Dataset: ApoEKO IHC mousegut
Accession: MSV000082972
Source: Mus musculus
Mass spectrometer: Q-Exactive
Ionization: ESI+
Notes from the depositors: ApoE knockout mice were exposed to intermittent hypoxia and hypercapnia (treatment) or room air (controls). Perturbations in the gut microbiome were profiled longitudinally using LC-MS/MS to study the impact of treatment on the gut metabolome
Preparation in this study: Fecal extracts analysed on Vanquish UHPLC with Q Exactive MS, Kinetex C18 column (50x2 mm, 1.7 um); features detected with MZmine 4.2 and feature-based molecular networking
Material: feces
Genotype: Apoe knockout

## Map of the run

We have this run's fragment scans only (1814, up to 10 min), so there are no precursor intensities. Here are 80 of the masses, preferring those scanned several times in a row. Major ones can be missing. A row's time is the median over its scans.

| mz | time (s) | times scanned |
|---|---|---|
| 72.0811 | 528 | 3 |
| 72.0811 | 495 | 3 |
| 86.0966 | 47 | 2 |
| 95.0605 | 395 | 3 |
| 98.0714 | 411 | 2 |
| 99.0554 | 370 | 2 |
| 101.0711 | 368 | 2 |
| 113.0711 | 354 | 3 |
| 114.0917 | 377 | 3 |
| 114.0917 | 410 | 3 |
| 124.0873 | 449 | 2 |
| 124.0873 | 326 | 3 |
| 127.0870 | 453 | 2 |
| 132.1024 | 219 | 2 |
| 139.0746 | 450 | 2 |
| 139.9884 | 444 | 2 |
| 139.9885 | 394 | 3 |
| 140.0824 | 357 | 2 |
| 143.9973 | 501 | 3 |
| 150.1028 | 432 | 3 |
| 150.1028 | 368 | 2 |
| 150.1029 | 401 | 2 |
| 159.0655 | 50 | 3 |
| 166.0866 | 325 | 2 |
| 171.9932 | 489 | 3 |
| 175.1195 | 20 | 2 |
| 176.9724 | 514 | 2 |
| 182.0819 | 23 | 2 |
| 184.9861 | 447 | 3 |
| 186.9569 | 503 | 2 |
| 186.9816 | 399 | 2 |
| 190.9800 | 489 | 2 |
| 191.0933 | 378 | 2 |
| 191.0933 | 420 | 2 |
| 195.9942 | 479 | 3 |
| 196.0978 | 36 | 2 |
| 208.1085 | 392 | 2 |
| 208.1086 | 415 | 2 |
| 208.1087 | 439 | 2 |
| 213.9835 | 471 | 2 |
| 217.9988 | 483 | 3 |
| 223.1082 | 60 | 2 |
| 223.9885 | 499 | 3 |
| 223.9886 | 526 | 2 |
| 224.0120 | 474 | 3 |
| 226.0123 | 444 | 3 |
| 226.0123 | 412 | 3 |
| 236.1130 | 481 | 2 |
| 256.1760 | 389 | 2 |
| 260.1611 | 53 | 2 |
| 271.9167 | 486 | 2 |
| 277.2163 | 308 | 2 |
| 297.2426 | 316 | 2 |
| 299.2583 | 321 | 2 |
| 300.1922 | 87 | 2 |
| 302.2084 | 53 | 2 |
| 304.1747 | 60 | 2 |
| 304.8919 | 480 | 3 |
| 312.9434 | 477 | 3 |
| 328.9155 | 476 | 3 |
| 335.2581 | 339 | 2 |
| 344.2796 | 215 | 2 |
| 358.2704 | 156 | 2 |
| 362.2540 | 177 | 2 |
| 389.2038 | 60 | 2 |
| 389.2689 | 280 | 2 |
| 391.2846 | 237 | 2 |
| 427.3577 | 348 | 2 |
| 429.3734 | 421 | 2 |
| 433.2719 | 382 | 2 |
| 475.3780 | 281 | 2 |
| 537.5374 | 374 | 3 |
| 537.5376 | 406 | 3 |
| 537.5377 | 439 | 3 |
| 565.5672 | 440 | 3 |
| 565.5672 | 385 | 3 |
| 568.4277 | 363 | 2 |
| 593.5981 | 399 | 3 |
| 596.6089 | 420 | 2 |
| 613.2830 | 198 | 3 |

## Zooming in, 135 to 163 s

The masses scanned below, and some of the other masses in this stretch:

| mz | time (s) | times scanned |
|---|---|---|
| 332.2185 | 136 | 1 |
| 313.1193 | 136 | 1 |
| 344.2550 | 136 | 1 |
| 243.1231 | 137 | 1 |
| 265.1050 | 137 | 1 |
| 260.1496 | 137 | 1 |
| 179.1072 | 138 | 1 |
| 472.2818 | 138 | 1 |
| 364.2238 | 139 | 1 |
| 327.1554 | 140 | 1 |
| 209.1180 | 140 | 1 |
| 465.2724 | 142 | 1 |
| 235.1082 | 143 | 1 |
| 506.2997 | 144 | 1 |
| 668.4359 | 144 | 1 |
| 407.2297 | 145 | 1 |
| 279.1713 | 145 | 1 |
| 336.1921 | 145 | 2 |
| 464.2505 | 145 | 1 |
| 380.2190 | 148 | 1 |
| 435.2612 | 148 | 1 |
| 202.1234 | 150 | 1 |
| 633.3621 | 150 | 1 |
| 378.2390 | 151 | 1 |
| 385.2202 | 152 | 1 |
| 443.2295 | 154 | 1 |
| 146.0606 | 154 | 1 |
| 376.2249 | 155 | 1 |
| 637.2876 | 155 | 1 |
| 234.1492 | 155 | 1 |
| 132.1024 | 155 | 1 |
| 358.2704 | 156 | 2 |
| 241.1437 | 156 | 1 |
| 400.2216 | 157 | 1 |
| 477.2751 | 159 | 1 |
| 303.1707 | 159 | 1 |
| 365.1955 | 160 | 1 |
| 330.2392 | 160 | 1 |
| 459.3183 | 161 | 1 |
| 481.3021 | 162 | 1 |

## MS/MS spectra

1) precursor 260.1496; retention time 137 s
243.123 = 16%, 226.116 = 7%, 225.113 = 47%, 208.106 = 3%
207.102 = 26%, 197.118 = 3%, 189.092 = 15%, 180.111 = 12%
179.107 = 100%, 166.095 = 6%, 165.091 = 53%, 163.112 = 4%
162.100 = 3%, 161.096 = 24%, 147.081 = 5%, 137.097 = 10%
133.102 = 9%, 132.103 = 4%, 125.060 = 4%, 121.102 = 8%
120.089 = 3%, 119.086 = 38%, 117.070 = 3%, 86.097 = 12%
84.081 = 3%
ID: Composition C12H22NO5+; not identified further. Confidence 1.00.
Peak assignments: m/z 119.086 C9H11+ | m/z 121.102 C9H13+ | m/z 133.102 C10H13+ | m/z 137.097 C9H13O+ | m/z 147.081 C10H11O+ | m/z 161.096 C11H13O+ | m/z 163.112 C11H15O+ | m/z 165.091 C10H13O2+ | m/z 179.107 C11H15O2+ | m/z 189.092 C12H13O2+ | m/z 207.102 C12H15O3+ | m/z 225.113 C12H17O4+ | m/z 243.123 C12H19O5+

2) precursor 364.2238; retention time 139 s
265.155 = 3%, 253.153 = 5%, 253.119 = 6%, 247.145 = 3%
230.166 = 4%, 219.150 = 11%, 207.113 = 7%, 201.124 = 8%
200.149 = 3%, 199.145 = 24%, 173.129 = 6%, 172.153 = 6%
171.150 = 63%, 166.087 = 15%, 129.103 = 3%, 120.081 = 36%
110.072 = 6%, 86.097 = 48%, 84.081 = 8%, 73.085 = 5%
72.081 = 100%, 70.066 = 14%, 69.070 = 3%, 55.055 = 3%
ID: C19H30N3O4+; most likely C19H29N3O4 as [M+H]+. No structure assigned. Confidence 0.96.
Peak assignments: m/z 70.066 C4H8N+ | m/z 72.081 C4H10N+ | m/z 84.081 C5H10N+ | m/z 86.097 C5H12N+ | m/z 110.072 C5H8N3+ | m/z 120.081 C8H10N+ | m/z 166.087 C9H12NO2+ | m/z 171.150 C9H19N2O+ | m/z 173.129 C8H17N2O2+ | m/z 199.145 C10H19N2O2+ | m/z 201.124 C9H17N2O3+ | m/z 207.113 C11H15N2O2+ | m/z 219.150 C13H19N2O+ | m/z 230.166 C14H20N3+ | m/z 253.119 C12H17N2O4+
Chance of each structure for C19H29N3O4 [M+H]+: 0.10 Val-Val-Phe, CC(C)C(N)C(=O)NC(C(=O)NC(Cc1ccccc1)C(=O)O)C(C)C | 0.90 something else

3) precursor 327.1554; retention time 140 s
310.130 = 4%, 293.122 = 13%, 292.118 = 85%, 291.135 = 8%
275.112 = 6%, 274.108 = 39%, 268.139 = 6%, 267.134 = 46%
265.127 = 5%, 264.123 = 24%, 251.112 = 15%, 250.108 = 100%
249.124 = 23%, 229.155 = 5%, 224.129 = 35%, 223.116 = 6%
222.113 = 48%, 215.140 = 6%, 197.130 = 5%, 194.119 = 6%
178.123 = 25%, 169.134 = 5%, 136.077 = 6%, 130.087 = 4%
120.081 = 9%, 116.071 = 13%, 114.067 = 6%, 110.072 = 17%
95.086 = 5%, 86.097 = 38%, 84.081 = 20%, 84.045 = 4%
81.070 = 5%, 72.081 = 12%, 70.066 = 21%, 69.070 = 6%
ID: Ion formula probably C15H23N2O6+. Confidence 0.52.
Peak assignments: m/z 69.070 C5H9+ | m/z 70.066 C4H8N+ | m/z 72.081 C4H10N+ | m/z 81.070 C6H9+ | m/z 84.045 C4H6NO+ | m/z 84.081 C5H10N+ | m/z 86.097 C5H12N+ | m/z 95.086 C7H11+ | m/z 116.071 C5H10NO2+ | m/z 120.081 C8H10N+ | m/z 130.087 C6H12NO2+ | m/z 136.077 C8H10NO+ | m/z 169.134 C9H17N2O+ | m/z 178.123 C11H16NO+ | m/z 194.119 C11H16NO2+ | m/z 197.130 C10H17N2O2+ | m/z 215.140 C10H19N2O3+ | m/z 222.113 C12H16NO3+ | m/z 224.129 C12H18NO3+ | m/z 229.155 C11H21N2O3+ | m/z 249.124 C13H17N2O3+ | m/z 250.108 C13H16NO4+ | m/z 264.123 C14H18NO4+ | m/z 267.134 C13H19N2O4+ | m/z 274.108 C15H16NO4+ | m/z 291.135 C15H19N2O4+ | m/z 292.118 C15H18NO5+ | m/z 310.130 C15H20NO6+

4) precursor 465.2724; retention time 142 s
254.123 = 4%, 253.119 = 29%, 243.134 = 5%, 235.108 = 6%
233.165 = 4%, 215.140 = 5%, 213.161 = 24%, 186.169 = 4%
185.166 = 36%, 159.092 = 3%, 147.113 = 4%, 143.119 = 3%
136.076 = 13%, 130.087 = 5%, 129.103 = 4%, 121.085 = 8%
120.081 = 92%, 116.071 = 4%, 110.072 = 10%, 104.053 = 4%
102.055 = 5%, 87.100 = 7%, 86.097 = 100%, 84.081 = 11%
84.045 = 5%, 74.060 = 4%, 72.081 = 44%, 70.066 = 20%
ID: Composition C23H37N4O6+; not identified further. Confidence 1.00. Likely class: Polypeptides.
Peak assignments: m/z 70.066 C4H8N+ | m/z 72.081 C4H10N+ | m/z 84.045 C4H6NO+ | m/z 84.081 C5H10N+ | m/z 86.097 C5H12N+ | m/z 102.055 C4H8NO2+ | m/z 110.072 C5H8N3+ | m/z 116.071 C5H10NO2+ | m/z 120.081 C8H10N+ | m/z 129.103 C6H13N2O+ | m/z 130.087 C6H12NO2+ | m/z 136.076 C8H10NO+ | m/z 185.166 C10H21N2O+ | m/z 213.161 C11H21N2O2+ | m/z 215.140 C10H19N2O3+ | m/z 233.165 C14H21N2O+ | m/z 235.108 C12H15N2O3+ | m/z 243.134 C11H19N2O4+ | m/z 253.119 C12H17N2O4+

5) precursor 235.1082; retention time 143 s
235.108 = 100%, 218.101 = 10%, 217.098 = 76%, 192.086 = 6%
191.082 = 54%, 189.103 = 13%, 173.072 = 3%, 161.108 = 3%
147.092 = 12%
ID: Composition C12H15N2O3+; not identified further. Confidence 1.00.
Peak assignments: m/z 147.092 C9H11N2+ | m/z 161.108 C10H13N2+ | m/z 189.103 C11H13N2O+ | m/z 191.082 C10H11N2O2+ | m/z 217.098 C12H13N2O2+ | m/z 235.108 precursor

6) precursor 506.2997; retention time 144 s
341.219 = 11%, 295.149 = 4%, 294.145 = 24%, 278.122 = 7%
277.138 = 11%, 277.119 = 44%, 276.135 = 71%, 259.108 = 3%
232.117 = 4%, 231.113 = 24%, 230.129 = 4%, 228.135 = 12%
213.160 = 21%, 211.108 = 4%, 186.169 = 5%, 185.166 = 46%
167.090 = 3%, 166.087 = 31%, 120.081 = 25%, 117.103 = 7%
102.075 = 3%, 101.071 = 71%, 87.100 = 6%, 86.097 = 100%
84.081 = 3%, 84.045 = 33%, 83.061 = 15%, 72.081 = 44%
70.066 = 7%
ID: C25H40N5O6+; most likely C25H39N5O6 as [M+H]+. No structure assigned. Confidence 0.99. Likely class: Polypeptides.
Peak assignments: m/z 70.066 C4H8N+ | m/z 72.081 C4H10N+ | m/z 83.061 C4H7N2+ | m/z 84.045 C4H6NO+ | m/z 86.097 C5H12N+ | m/z 101.071 C4H9N2O+ | m/z 117.103 C5H13N2O+ | m/z 120.081 C8H10N+ | m/z 166.087 C9H12NO2+ | m/z 185.166 C10H21N2O+ | m/z 211.108 C10H15N2O3+ | m/z 213.160 C11H21N2O2+ | m/z 228.135 C10H18N3O3+ | m/z 230.129 C13H16N3O+ | m/z 231.113 C13H15N2O2+ | m/z 276.135 C14H18N3O3+ | m/z 277.119 C14H17N2O4+ | m/z 294.145 C14H20N3O4+ | m/z 341.219 C16H29N4O4+
Chance of each structure for C25H39N5O6 [M+H]+: 0.20 CCC(C)C(N)C(=O)NC(C(=O)NC(CCC(N)=O)C(=O)NC(Cc1ccccc1)C(=O)O)C(C)C (in silico) | 0.80 something else

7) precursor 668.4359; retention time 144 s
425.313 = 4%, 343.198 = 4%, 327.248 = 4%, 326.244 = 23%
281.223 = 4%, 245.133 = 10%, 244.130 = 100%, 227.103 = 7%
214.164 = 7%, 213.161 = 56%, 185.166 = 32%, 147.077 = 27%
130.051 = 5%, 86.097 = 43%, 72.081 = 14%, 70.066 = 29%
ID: C32H58N7O8+; most likely C32H57N7O8 as [M+H]+. No structure assigned. Confidence 0.93.
Peak assignments: m/z 70.066 C4H8N+ | m/z 72.081 C4H10N+ | m/z 86.097 C5H12N+ | m/z 130.051 C5H8NO3+ | m/z 147.077 C5H11N2O3+ | m/z 185.166 C10H21N2O+ | m/z 213.161 C11H21N2O2+ | m/z 227.103 C10H15N2O4+ | m/z 244.130 C10H18N3O4+ | m/z 326.244 C17H32N3O3+ | m/z 343.198 C15H27N4O5+

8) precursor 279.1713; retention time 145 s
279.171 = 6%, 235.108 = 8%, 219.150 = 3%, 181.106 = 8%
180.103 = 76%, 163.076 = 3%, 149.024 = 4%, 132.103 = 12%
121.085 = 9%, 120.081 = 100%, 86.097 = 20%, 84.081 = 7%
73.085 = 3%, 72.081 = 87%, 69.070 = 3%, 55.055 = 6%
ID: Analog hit: Valylphenylalanine | CC(C)C(N)C(=O)NC(Cc1ccccc1)C(=O)O | [M+H]+ | delta +14.0157 | +CH2. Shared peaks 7, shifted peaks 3. That gives C15H22N2O3 ([M+H]+). The formula is firmer than the structure.
Peak assignments: m/z 72.081 C4H10N+ | m/z 86.097 C5H12N+ | m/z 120.081 C8H10N+ | m/z 163.076 C10H11O2+ | m/z 180.103 C10H14NO2+ | m/z 279.171 precursor

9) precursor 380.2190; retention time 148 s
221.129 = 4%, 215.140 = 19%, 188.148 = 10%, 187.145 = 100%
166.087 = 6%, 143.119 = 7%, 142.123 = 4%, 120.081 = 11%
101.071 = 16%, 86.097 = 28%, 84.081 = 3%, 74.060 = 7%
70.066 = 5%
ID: C19H30N3O5+; most likely C19H29N3O5 as [M+H]+. No structure assigned. Confidence 1.00. Likely class: Polypeptides.
Peak assignments: m/z 70.066 C4H8N+ | m/z 74.060 C3H8NO+ | m/z 86.097 C5H12N+ | m/z 101.071 C4H9N2O+ | m/z 120.081 C8H10N+ | m/z 143.119 C7H15N2O+ | m/z 166.087 C9H12NO2+ | m/z 187.145 C9H19N2O2+ | m/z 215.140 C10H19N2O3+
Chance of each structure for C19H29N3O5 [M+H]+: 0.44 Thr-Ile-Phe, CCC(C)C(NC(=O)C(N)C(C)O)C(=O)NC(Cc1ccccc1)C(=O)O | 0.07 Thr-Leu-Phe, CC(C)CC(NC(=O)C(N)C(C)O)C(=O)NC(Cc1ccccc1)C(=O)O | 0.49 something else

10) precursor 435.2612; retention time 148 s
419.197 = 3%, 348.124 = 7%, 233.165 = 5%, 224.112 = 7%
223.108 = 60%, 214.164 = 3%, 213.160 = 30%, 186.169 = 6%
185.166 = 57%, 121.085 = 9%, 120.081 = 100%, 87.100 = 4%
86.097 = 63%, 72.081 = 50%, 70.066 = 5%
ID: C22H35N4O5+; most likely C22H34N4O5 as [M+H]+. No structure assigned. Confidence 1.00. Likely class: Polypeptides.
Peak assignments: m/z 70.066 C4H8N+ | m/z 72.081 C4H10N+ | m/z 86.097 C5H12N+ | m/z 120.081 C8H10N+ | m/z 185.166 C10H21N2O+ | m/z 213.160 C11H21N2O2+ | m/z 223.108 C11H15N2O3+ | m/z 233.165 C14H21N2O+
Chance of each structure for C22H34N4O5 [M+H]+: 0.12 CC(C)CC(NC(=O)C(N)C(C)C)C(=O)NC(Cc1ccccc1)C(=O)NCC(=O)O (in silico) | 0.03 CCC(C)C(NC(=O)C(N)C(C)C)C(=O)NC(Cc1ccccc1)C(=O)NCC(=O)O (in silico) | 0.85 something else

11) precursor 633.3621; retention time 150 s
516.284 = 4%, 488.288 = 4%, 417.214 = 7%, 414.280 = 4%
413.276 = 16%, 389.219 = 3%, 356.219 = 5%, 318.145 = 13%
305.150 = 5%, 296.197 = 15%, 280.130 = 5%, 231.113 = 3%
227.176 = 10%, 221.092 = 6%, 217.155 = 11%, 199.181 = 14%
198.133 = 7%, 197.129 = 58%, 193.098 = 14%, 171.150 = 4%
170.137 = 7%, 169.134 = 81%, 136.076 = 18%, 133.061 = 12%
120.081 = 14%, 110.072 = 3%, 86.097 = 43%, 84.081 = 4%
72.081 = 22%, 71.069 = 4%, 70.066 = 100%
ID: C31H49N6O8+; most likely C31H48N6O8 as [M+H]+. No structure assigned. Confidence 0.93. Likely class: Polypeptides.
Peak assignments: m/z 70.066 C4H8N+ | m/z 72.081 C4H10N+ | m/z 86.097 C5H12N+ | m/z 120.081 C8H10N+ | m/z 133.061 C4H9N2O3+ | m/z 136.076 C8H10NO+ | m/z 169.134 C9H17N2O+ | m/z 171.150 C9H19N2O+ | m/z 193.098 C10H13N2O2+ | m/z 197.129 C10H17N2O2+ | m/z 199.181 C11H23N2O+ | m/z 217.155 C10H21N2O3+ | m/z 221.092 C11H13N2O3+ | m/z 227.176 C12H23N2O2+ | m/z 280.130 C13H18N3O4+ | m/z 296.197 C15H26N3O3+ | m/z 305.150 C16H21N2O4+ | m/z 318.145 C16H20N3O4+ | m/z 356.219 C17H30N3O5+ | m/z 413.276 C20H37N4O5+ | m/z 417.214 C21H29N4O5+
Chance of each structure for C31H48N6O8 [M+H]+: 0.22 CC(C)C(NC(=O)C(NC(=O)C(NC(=O)C1CCCN1C(=O)C(Cc1ccc(O)cc1)NC(=O)CN)C(C)C)C(C)C)C(=O)O (in silico) | 0.78 something else

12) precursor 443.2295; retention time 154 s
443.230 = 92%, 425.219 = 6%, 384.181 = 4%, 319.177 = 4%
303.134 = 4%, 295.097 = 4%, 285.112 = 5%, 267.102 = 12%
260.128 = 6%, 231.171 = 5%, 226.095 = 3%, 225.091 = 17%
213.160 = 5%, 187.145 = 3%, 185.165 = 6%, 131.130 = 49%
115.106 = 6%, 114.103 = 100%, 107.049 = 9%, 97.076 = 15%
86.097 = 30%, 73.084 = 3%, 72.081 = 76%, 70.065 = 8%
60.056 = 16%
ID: C23H31N4O5+; most likely C23H30N4O5 as [M+H]+. No structure assigned. Confidence 0.99.
Peak assignments: m/z 70.065 C4H8N+ | m/z 72.081 C4H10N+ | m/z 86.097 C5H12N+ | m/z 97.076 C5H9N2+ | m/z 107.049 C7H7O+ | m/z 114.103 C5H12N3+ | m/z 131.130 C5H15N4+ | m/z 185.165 C10H21N2O+ | m/z 213.160 C11H21N2O2+ | m/z 225.091 C15H13O2+ | m/z 231.171 C11H23N2O3+ | m/z 260.128 C15H18NO3+ | m/z 267.102 C17H15O3+ | m/z 285.112 C17H17O4+ | m/z 319.177 C16H23N4O3+ | m/z 384.181 C22H26NO5+ | m/z 425.219 C23H29N4O4+ | m/z 443.230 precursor

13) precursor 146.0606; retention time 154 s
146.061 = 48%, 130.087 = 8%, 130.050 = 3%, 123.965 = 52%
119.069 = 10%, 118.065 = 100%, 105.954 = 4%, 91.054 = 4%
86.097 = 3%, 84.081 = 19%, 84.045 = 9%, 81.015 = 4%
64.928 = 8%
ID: Composition C9H8NO+; not identified further. Confidence 1.00. Likely class: Indoles and derivatives.
Peak assignments: m/z 91.054 C7H7+ | m/z 118.065 C8H8N+ | m/z 146.061 precursor

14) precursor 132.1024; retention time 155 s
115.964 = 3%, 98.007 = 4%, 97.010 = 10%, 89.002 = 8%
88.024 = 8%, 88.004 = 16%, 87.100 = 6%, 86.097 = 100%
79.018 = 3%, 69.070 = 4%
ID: C6H14NO2+; most likely C6H13NO2 as [M+H]+. No structure assigned. Confidence 0.98. Likely class: Carboxylic acids and derivatives.
Peak assignments: m/z 69.070 C5H9+ | m/z 86.097 C5H12N+
Chance of each structure for C6H13NO2 [M+H]+: 0.13 Leucine, CC(C)CC(N)C(=O)O | 0.06 Isoleucine, CCC(C)C(N)C(=O)O | 0.04 Norleucine, CCCCC(N)C(=O)O | 0.77 something else

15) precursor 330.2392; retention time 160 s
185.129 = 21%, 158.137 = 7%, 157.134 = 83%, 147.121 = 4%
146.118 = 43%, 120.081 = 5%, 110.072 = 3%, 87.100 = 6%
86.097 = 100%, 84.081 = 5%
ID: C16H32N3O4+; most likely C16H31N3O4 as [M+H]+. No structure assigned. Confidence 0.99. Likely class: Polypeptides.
Peak assignments: m/z 84.081 C5H10N+ | m/z 86.097 C5H12N+ | m/z 120.081 C8H10N+ | m/z 146.118 C7H16NO2+ | m/z 157.134 C8H17N2O+ | m/z 185.129 C9H17N2O2+

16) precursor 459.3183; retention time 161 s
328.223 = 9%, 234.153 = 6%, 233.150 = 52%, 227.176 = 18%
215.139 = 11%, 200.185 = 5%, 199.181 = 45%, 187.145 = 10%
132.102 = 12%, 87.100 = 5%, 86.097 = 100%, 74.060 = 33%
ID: C22H43N4O6+; most likely C22H42N4O6 as [M+H]+. No structure assigned. Confidence 1.00. Likely class: Polypeptides.
Peak assignments: m/z 74.060 C3H8NO+ | m/z 86.097 C5H12N+ | m/z 132.102 C6H14NO2+ | m/z 187.145 C9H19N2O2+ | m/z 199.181 C11H23N2O+ | m/z 215.139 C10H19N2O3+ | m/z 227.176 C12H23N2O2+ | m/z 233.150 C10H21N2O4+ | m/z 328.223 C16H30N3O4+

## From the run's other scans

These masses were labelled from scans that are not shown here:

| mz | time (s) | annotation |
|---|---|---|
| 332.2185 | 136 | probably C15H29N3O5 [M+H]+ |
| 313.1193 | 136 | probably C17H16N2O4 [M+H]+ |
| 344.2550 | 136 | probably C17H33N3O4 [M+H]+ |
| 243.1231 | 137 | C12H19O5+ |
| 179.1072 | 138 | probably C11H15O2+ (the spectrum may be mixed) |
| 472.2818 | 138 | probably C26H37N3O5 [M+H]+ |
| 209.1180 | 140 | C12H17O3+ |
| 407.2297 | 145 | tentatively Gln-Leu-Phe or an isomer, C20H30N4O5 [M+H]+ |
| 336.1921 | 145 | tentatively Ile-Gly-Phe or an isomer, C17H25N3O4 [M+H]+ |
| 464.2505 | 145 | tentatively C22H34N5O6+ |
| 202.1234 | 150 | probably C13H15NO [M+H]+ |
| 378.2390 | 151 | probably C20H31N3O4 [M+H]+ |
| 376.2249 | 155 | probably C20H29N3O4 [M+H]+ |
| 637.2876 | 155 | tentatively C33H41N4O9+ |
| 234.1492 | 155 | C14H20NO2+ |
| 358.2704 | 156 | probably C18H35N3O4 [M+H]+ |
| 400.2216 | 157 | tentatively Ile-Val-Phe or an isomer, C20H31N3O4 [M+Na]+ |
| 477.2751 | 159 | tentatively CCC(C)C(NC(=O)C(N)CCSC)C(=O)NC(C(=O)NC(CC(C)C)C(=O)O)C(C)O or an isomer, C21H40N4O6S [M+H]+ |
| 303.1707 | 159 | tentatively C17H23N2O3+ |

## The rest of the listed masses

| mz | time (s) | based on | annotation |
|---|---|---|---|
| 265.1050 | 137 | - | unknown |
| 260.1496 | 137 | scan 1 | C12H22NO5+ |
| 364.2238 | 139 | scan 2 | probably C19H29N3O4 [M+H]+ |
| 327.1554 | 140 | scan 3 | tentatively C15H23N2O6+ |
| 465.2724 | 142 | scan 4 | C23H37N4O6+ |
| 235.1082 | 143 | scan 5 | C12H15N2O3+ |
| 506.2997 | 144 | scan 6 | probably C25H39N5O6 [M+H]+ |
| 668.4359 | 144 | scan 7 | probably C32H57N7O8 [M+H]+ |
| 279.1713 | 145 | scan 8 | probably C15H22N2O3 [M+H]+ |
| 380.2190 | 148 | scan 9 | probably C19H29N3O5 [M+H]+ |
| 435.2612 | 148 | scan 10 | probably C22H34N4O5 [M+H]+ |
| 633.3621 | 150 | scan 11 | probably C31H48N6O8 [M+H]+ |
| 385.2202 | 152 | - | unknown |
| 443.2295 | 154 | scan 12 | probably C23H30N4O5 [M+H]+ |
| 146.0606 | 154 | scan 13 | C9H8NO+ |
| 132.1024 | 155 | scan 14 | probably C6H13NO2 [M+H]+ |
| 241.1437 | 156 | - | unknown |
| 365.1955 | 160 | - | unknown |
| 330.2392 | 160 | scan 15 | probably C16H31N3O4 [M+H]+ |
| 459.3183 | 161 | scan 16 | probably C22H42N4O6 [M+H]+ |
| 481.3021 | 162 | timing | probably [M+Na]+ of the molecule that gives 459.3183 (C22H42N4O6) |

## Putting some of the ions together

- At 161 s, 2 masses probably come from one molecule, C22H42N4O6: 459.3183 [M+H]+ and 481.3021 [M+Na]+.